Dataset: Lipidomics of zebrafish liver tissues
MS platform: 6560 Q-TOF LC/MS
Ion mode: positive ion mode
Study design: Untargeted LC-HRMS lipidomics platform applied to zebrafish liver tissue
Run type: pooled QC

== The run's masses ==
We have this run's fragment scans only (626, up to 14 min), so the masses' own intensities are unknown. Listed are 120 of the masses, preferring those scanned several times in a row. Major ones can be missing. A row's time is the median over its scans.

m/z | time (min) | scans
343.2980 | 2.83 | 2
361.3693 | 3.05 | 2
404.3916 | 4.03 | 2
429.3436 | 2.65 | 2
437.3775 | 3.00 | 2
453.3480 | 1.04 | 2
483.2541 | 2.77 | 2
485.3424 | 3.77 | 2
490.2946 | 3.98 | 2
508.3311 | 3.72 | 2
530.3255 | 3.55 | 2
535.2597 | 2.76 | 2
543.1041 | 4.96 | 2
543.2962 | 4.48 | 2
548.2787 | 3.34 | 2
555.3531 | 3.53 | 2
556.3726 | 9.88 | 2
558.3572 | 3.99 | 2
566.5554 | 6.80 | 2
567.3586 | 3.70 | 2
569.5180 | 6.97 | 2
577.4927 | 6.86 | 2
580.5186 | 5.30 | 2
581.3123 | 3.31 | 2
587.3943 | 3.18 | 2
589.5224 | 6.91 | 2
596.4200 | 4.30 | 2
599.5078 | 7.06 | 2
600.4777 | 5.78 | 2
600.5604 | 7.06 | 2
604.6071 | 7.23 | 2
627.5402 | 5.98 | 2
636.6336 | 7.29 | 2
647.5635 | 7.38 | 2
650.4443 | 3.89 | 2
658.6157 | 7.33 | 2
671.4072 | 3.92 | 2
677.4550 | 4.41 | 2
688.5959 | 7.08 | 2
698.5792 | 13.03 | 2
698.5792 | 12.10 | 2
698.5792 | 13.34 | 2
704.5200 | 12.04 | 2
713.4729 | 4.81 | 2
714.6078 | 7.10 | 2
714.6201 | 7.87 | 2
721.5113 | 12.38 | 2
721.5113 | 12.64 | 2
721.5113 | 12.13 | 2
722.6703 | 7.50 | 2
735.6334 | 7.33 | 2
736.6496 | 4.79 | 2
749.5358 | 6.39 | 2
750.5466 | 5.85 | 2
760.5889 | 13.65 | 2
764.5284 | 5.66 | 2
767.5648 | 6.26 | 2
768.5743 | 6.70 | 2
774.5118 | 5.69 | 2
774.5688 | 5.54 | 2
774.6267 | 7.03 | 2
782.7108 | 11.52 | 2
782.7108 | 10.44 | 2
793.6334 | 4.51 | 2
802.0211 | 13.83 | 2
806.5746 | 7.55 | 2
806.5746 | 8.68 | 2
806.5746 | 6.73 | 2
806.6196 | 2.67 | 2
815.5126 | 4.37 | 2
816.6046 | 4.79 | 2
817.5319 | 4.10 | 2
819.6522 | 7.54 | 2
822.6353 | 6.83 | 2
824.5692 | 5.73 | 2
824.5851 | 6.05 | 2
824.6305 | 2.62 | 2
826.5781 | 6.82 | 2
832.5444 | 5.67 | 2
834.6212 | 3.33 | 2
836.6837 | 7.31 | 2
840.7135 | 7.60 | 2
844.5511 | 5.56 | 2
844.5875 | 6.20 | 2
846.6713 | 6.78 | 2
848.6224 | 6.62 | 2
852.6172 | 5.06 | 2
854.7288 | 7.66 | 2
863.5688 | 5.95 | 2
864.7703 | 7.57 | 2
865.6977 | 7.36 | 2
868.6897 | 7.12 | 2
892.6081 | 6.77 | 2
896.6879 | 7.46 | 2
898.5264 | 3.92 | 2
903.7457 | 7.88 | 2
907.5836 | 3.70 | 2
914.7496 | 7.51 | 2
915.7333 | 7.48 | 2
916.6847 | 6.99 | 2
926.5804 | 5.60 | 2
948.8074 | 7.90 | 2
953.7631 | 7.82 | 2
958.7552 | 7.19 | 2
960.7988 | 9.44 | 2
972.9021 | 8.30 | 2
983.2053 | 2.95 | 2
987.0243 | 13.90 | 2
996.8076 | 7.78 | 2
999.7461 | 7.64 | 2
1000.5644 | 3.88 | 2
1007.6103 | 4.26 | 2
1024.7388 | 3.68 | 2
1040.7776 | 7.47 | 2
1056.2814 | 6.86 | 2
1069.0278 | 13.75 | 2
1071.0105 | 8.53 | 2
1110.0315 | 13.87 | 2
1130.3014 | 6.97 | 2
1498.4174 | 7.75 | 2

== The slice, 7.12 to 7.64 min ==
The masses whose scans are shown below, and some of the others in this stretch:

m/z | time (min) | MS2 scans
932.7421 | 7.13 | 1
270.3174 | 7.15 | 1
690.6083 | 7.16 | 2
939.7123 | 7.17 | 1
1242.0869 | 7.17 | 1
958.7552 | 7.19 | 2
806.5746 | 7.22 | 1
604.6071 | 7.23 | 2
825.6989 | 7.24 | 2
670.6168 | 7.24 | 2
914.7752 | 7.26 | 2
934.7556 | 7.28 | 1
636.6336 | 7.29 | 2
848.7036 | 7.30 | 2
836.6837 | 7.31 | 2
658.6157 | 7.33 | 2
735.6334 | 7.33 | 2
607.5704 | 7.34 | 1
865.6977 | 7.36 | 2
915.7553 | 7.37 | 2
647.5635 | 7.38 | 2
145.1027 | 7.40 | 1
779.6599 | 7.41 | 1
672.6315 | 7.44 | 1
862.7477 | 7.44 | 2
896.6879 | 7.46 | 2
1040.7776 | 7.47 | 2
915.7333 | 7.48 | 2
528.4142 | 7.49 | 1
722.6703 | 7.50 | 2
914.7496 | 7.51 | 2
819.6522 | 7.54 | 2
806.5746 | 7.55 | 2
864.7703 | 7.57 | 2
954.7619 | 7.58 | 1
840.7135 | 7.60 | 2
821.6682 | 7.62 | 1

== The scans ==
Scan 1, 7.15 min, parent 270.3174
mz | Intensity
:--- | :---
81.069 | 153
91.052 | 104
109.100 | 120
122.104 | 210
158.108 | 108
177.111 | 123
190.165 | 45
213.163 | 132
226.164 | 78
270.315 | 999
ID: Best ion formula, uncertain: C18H40N+.

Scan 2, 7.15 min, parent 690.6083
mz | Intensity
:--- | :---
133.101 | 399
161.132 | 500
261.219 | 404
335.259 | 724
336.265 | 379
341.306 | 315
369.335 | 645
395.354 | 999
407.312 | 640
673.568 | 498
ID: diacylglycerol; DG 40:4; C43H76O5; [M+NH4]+.

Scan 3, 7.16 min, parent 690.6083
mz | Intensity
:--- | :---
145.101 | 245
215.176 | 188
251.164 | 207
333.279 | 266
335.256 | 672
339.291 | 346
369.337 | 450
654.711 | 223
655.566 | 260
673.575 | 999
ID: Composition C43H80NO5+; not identified further.

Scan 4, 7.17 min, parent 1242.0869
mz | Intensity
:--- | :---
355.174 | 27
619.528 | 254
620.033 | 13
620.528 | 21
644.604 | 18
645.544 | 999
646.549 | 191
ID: Best ion formula, uncertain: C78H145O10+. Another ion of the same compound would help confirm this. Some main peaks are unassigned, so the spectrum may be mixed.

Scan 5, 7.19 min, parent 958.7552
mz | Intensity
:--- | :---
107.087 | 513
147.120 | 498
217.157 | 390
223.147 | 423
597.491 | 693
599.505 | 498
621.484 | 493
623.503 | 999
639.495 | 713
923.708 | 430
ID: Best ion formula, uncertain: C61H100NO7+.

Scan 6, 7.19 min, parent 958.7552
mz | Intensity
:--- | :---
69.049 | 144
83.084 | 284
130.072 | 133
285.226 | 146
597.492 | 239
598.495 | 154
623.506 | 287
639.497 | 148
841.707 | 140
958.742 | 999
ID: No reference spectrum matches. Formula: undetermined.

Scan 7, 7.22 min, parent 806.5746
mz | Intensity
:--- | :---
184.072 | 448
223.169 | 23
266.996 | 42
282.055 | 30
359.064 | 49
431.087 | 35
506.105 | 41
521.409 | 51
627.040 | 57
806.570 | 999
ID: Level 3: PC 38:6 | C46H80NO8P | [M+H]+.

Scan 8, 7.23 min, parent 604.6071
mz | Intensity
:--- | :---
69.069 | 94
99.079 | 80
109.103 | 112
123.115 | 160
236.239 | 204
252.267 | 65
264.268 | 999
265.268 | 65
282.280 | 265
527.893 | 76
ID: Level 3: Cer 18:1;O2/22:0 | C40H79NO3 | [M+H-H2O]+.

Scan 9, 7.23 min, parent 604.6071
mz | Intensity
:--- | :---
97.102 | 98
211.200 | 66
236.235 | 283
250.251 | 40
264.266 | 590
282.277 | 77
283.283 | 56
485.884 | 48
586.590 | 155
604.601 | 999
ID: Lipid: Cer 40:1;O2 (C40H79NO3, [M+H-H2O]+).

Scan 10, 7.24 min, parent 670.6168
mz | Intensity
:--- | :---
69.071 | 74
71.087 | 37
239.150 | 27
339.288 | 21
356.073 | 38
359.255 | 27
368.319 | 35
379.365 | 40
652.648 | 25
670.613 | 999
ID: Composition C42H81NNaO3+; not identified further. Another ion of the same compound would help confirm this.

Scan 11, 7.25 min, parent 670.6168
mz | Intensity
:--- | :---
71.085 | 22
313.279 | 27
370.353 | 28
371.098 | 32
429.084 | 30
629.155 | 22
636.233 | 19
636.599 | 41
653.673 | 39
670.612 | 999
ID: Composition C42H81NNaO3+; not identified further. Another ion of the same compound would help confirm this.

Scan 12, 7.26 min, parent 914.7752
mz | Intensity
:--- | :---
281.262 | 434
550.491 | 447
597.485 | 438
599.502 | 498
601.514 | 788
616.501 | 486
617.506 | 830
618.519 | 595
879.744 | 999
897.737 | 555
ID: Best ion formula, uncertain: C57H102NO7+. The selected precursor is its M+2 isotope peak.

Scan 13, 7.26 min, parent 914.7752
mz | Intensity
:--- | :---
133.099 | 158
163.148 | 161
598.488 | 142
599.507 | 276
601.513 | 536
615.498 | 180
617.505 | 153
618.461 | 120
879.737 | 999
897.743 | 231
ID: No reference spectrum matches. Formula: undetermined. Neutral losses: NH3 to 897.743. Low-mass fragments fit 163.148 C12H19+.

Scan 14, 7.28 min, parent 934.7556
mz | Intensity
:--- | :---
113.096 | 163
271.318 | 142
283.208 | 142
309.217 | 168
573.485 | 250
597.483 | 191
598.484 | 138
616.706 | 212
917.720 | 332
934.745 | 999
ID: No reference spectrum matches. Formula: undetermined. Neutral losses: NH3 to 917.720.

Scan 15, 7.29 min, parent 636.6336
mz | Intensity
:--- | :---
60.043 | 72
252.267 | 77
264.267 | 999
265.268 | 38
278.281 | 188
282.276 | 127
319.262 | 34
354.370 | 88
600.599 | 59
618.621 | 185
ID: Fragments are those of a ceramide. Mass fits Cer 18:1;O2/23:0, C41H81NO3, as [M+H]+.

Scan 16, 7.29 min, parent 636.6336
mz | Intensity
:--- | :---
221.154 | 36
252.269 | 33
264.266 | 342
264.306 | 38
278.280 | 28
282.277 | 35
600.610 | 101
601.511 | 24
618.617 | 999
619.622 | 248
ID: Lipid: Cer 18:1;O2/23:0 (C41H81NO3, [M+H]+).

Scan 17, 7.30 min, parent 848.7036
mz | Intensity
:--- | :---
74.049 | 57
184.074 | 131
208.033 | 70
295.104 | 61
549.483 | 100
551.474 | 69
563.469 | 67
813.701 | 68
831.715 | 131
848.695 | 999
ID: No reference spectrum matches. Formula: undetermined.

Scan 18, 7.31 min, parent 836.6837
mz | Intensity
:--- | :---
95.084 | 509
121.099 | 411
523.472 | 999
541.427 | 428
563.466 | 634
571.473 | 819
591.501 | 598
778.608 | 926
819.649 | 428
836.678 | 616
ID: The ion is best explained as C53H90NO6+.

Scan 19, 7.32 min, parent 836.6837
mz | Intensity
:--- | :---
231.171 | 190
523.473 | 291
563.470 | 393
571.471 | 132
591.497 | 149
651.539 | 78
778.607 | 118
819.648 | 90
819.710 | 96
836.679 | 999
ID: Best ion formula, uncertain: C53H90NO6+.

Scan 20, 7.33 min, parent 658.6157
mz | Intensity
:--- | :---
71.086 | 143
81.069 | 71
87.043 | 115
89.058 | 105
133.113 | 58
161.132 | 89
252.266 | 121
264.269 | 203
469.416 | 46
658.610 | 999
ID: Appears at about the same time as scan 15, and the two masses fit one molecule, C41H81NO3, as [M+H]+ there and [M+Na]+ here. The ion is then C41H81NNaO3+.

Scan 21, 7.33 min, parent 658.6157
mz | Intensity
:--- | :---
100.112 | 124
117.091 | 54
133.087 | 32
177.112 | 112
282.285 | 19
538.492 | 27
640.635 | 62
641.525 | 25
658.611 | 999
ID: Elutes with scan 15, and together they fit one molecule, C41H81NO3, as [M+H]+ there and [M+Na]+ here. Lipid Cer 41:1;O2 (C41H81NO3, [M+Na]+); chains and positions are not fixed. Another ion of the same compound would help confirm this.

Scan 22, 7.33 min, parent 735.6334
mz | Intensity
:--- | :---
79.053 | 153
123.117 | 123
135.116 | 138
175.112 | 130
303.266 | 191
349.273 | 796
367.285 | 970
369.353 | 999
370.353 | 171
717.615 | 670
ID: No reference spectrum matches. Formula: undetermined. Neutral losses: H2O to 717.615. Low-mass fragments fit 135.116 C10H15+, 123.117 C9H15+, 79.053 C6H7+.

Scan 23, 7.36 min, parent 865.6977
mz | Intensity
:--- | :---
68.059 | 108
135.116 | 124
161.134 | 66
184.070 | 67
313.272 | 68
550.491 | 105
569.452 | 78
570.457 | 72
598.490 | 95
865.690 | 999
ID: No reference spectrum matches. Formula: undetermined. Low-mass fragments fit 135.116 C10H15+.

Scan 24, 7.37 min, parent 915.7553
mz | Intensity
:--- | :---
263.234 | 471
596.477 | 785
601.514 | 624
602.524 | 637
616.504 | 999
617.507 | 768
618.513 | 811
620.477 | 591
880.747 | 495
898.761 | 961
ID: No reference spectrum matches. Formula: undetermined.

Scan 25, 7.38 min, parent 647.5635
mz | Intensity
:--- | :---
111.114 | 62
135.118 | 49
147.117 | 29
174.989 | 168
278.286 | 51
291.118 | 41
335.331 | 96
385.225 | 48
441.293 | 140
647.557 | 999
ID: Composition C39H76NaO5+; not identified further. Another ion of the same compound would help confirm this.

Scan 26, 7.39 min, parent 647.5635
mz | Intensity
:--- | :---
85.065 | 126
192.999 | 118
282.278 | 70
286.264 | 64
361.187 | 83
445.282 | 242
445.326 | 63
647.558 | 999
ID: Composition C39H76NaO5+; not identified further. Another ion of the same compound would help confirm this.

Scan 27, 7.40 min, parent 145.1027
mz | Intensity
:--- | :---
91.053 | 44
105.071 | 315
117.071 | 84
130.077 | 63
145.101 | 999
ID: Composition C11H13+; not identified further.

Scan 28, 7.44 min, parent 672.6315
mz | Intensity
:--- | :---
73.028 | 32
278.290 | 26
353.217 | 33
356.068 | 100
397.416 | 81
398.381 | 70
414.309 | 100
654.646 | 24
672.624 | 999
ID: Composition C42H83NNaO3+; not identified further. Another ion of the same compound would help confirm this.

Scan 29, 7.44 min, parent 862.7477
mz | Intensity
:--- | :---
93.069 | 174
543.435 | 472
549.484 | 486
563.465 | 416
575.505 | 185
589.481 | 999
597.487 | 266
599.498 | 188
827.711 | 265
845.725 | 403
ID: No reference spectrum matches. Formula: undetermined. Low-mass fragments fit 93.069 C7H9+.

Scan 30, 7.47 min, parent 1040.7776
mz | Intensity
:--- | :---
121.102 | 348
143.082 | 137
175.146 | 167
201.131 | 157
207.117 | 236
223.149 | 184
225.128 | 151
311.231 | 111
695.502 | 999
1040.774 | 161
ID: Best ion formula, uncertain: C69H102NO6+.

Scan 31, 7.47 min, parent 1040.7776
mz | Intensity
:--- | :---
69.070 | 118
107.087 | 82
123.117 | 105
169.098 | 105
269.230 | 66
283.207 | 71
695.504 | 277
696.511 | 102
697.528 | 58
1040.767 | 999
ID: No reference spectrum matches. Formula: undetermined. Low-mass fragments fit 123.117 C9H15+, 69.070 C5H9+.

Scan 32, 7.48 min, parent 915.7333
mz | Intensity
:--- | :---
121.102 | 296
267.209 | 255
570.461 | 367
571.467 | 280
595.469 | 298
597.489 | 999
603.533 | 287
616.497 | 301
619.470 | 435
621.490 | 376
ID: Best ion formula, uncertain: C59H96NO6+. The selected precursor is its M+1 isotope peak.

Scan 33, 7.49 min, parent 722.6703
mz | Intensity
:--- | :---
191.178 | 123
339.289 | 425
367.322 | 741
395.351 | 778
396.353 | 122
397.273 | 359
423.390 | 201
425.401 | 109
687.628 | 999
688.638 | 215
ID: Composition C45H88NO5+; not identified further.

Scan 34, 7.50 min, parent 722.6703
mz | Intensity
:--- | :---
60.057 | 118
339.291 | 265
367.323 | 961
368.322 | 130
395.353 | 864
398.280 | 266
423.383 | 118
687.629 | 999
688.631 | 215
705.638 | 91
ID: Composition C45H88NO5+; not identified further.

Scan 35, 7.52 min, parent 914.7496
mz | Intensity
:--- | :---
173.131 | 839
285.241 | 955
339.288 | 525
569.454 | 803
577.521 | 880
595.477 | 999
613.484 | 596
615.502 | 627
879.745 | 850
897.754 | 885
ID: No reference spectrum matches. Formula: undetermined.

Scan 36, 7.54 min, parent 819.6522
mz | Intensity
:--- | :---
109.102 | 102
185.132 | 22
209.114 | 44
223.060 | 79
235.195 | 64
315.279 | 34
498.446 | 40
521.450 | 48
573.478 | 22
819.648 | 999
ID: Best ion formula, uncertain: C51H88NaO6+. Another ion of the same compound would help confirm this.

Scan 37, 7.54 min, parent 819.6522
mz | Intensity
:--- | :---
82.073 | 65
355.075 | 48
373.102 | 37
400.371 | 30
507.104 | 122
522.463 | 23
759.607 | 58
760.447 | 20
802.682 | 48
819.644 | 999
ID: Best ion formula, uncertain: C51H88NaO6+. Another ion of the same compound would help confirm this.

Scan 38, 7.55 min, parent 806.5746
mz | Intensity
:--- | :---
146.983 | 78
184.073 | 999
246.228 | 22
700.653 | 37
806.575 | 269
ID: Likely the lipid PC 38:6 (C46H80NO8P, [M+H]+).

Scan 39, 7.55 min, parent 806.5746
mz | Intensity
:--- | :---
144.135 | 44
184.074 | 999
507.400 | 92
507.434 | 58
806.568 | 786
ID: Likely formula C46H80NO8P ([M+H]+, ion C46H81NO8P+). Likely class: Glycerophospholipids.

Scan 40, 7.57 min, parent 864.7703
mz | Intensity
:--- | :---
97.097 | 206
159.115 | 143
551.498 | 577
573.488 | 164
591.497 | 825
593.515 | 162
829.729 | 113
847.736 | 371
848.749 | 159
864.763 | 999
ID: Best ion formula, uncertain: C53H102NO7+.

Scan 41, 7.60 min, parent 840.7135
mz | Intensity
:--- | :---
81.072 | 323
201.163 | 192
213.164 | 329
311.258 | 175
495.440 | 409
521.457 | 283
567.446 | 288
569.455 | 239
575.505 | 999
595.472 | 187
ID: Composition C53H94NO6+; not identified further.

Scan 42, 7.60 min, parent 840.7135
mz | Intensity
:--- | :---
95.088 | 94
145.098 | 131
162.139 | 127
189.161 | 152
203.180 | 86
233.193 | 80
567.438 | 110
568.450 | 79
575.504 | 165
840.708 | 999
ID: Composition C53H94NO6+; not identified further.

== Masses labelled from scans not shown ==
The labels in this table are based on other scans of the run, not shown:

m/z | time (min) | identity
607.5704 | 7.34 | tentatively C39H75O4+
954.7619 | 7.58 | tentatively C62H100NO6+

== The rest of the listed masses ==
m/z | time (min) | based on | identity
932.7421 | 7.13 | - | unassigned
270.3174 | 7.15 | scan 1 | tentatively C18H40N+
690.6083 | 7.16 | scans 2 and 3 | DG 40:4, C43H76O5 [M+NH4]+
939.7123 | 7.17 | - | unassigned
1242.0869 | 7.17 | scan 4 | tentatively C78H145O10+ (the spectrum may be mixed)
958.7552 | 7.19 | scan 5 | tentatively C61H100NO7+
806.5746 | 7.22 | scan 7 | PC 38:6, C46H80NO8P [M+H]+
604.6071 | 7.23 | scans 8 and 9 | Cer 18:1;O2/22:0, C40H79NO3 [M+H-H2O]+
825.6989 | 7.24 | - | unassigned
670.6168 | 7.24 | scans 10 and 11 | probably C42H81NNaO3+
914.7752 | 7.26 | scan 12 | perhaps an isotope peak of C57H102NO7+
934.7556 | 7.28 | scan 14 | unassigned
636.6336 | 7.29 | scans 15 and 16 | Cer 18:1;O2/23:0, C41H81NO3 [M+H]+
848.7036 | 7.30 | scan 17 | unassigned
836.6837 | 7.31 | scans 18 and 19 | C53H90NO6+
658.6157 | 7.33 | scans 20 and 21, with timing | probably [M+Na]+ of the molecule that gives 636.6336 (Cer 18:1;O2/23:0)
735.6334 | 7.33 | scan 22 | unassigned
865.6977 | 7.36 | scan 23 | unassigned
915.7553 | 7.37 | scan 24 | unassigned
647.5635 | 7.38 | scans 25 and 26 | probably C39H76NaO5+
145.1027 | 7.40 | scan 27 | C11H13+
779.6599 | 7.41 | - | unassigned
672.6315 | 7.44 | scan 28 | probably C42H83NNaO3+
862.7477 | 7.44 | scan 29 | unassigned
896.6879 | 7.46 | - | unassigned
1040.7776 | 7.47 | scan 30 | tentatively C69H102NO6+
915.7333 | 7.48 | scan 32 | perhaps an isotope peak of C59H96NO6+
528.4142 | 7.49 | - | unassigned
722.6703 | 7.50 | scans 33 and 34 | C45H88NO5+
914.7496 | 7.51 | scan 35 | unassigned
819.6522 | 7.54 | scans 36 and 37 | tentatively C51H88NaO6+
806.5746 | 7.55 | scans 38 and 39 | likely PC 38:6, C46H80NO8P [M+H]+
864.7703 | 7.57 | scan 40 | tentatively C53H102NO7+
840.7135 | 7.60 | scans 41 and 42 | C53H94NO6+
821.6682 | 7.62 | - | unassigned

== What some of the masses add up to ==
- At 7.29 min, 2 masses probably come from one molecule, Cer 18:1;O2/23:0 (C41H81NO3): 636.6336 [M+H]+ and 658.6157 [M+Na]+.